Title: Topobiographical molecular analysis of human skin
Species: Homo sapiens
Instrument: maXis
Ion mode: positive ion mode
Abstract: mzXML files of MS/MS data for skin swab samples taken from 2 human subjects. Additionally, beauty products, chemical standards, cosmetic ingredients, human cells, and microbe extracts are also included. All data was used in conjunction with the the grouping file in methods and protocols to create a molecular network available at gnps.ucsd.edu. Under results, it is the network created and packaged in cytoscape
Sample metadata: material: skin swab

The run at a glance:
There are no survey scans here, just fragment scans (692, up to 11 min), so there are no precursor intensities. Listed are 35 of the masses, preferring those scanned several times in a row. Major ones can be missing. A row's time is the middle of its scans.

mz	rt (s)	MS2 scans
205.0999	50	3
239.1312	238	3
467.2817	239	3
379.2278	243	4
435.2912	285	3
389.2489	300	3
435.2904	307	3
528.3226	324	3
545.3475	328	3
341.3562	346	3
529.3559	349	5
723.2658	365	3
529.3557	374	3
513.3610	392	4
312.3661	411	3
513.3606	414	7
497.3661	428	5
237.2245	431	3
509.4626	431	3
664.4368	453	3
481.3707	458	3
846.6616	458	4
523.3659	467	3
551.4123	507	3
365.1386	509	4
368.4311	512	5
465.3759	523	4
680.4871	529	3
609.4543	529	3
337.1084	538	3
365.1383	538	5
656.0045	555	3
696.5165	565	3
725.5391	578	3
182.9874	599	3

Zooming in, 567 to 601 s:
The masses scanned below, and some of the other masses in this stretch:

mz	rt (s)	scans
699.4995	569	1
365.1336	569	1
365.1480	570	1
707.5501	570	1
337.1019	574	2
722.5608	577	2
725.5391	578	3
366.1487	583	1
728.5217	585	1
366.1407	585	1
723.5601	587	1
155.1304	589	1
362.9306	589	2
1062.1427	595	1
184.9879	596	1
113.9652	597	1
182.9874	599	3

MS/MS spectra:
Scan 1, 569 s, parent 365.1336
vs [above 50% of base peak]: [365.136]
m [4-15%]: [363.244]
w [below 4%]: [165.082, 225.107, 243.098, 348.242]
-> Best ion formula, uncertain: C20H22NaO5+. This scan alone may not settle the call.

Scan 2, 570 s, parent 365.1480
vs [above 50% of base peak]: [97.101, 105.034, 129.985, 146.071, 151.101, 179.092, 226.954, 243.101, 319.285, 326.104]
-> Best ion formula, uncertain: C19H22N2NaO4+. Another ion of the same compound would help confirm this.

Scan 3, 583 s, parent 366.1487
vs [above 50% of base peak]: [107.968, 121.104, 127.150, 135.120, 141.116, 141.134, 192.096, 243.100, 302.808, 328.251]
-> Best ion formula, uncertain: C16H25NNaO7+. Another ion of the same compound would help confirm this.

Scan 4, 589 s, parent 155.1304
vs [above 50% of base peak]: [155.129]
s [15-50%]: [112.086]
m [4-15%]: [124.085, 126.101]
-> Ion C7H15N4+, likely [M+H]+ of C7H14N4; structure open.
Candidates for C7H14N4 [M+H]+, with the chance of each:
1,3,5-triazatricyclo[3.3.1.13,7]decan-7-amine, NC12CN3CN(CN(C3)C1)C2, p=27%
1,3,5-triazatricyclo[3.3.1.13,7]decan-2-amine, NC1N2CC3CN(C2)CN1C3, p=3%
other, p=70%

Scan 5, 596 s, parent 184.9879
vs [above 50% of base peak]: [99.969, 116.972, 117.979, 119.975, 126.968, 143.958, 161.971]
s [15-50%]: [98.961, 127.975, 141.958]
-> Reads as inorganic or metal-containing ion. This scan alone may not settle the call.

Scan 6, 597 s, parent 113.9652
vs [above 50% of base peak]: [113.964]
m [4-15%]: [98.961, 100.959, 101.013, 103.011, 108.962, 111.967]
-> Reads as inorganic or metal-containing ion.

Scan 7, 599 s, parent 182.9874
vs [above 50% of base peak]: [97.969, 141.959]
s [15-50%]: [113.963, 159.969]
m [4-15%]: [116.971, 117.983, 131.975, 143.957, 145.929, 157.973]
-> Reads as inorganic or metal-containing ion.

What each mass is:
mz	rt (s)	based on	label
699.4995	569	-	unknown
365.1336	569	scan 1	tentatively C20H22NaO5+
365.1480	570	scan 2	tentatively C19H22N2NaO4+
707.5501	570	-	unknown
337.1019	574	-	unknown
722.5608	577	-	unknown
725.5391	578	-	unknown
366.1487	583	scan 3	tentatively C16H25NNaO7+
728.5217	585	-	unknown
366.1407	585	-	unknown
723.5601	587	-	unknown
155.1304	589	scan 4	probably C7H14N4 [M+H]+
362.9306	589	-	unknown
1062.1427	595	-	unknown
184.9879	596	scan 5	probably an inorganic or metal-containing ion
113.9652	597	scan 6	probably an inorganic or metal-containing ion
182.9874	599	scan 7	probably an inorganic or metal-containing ion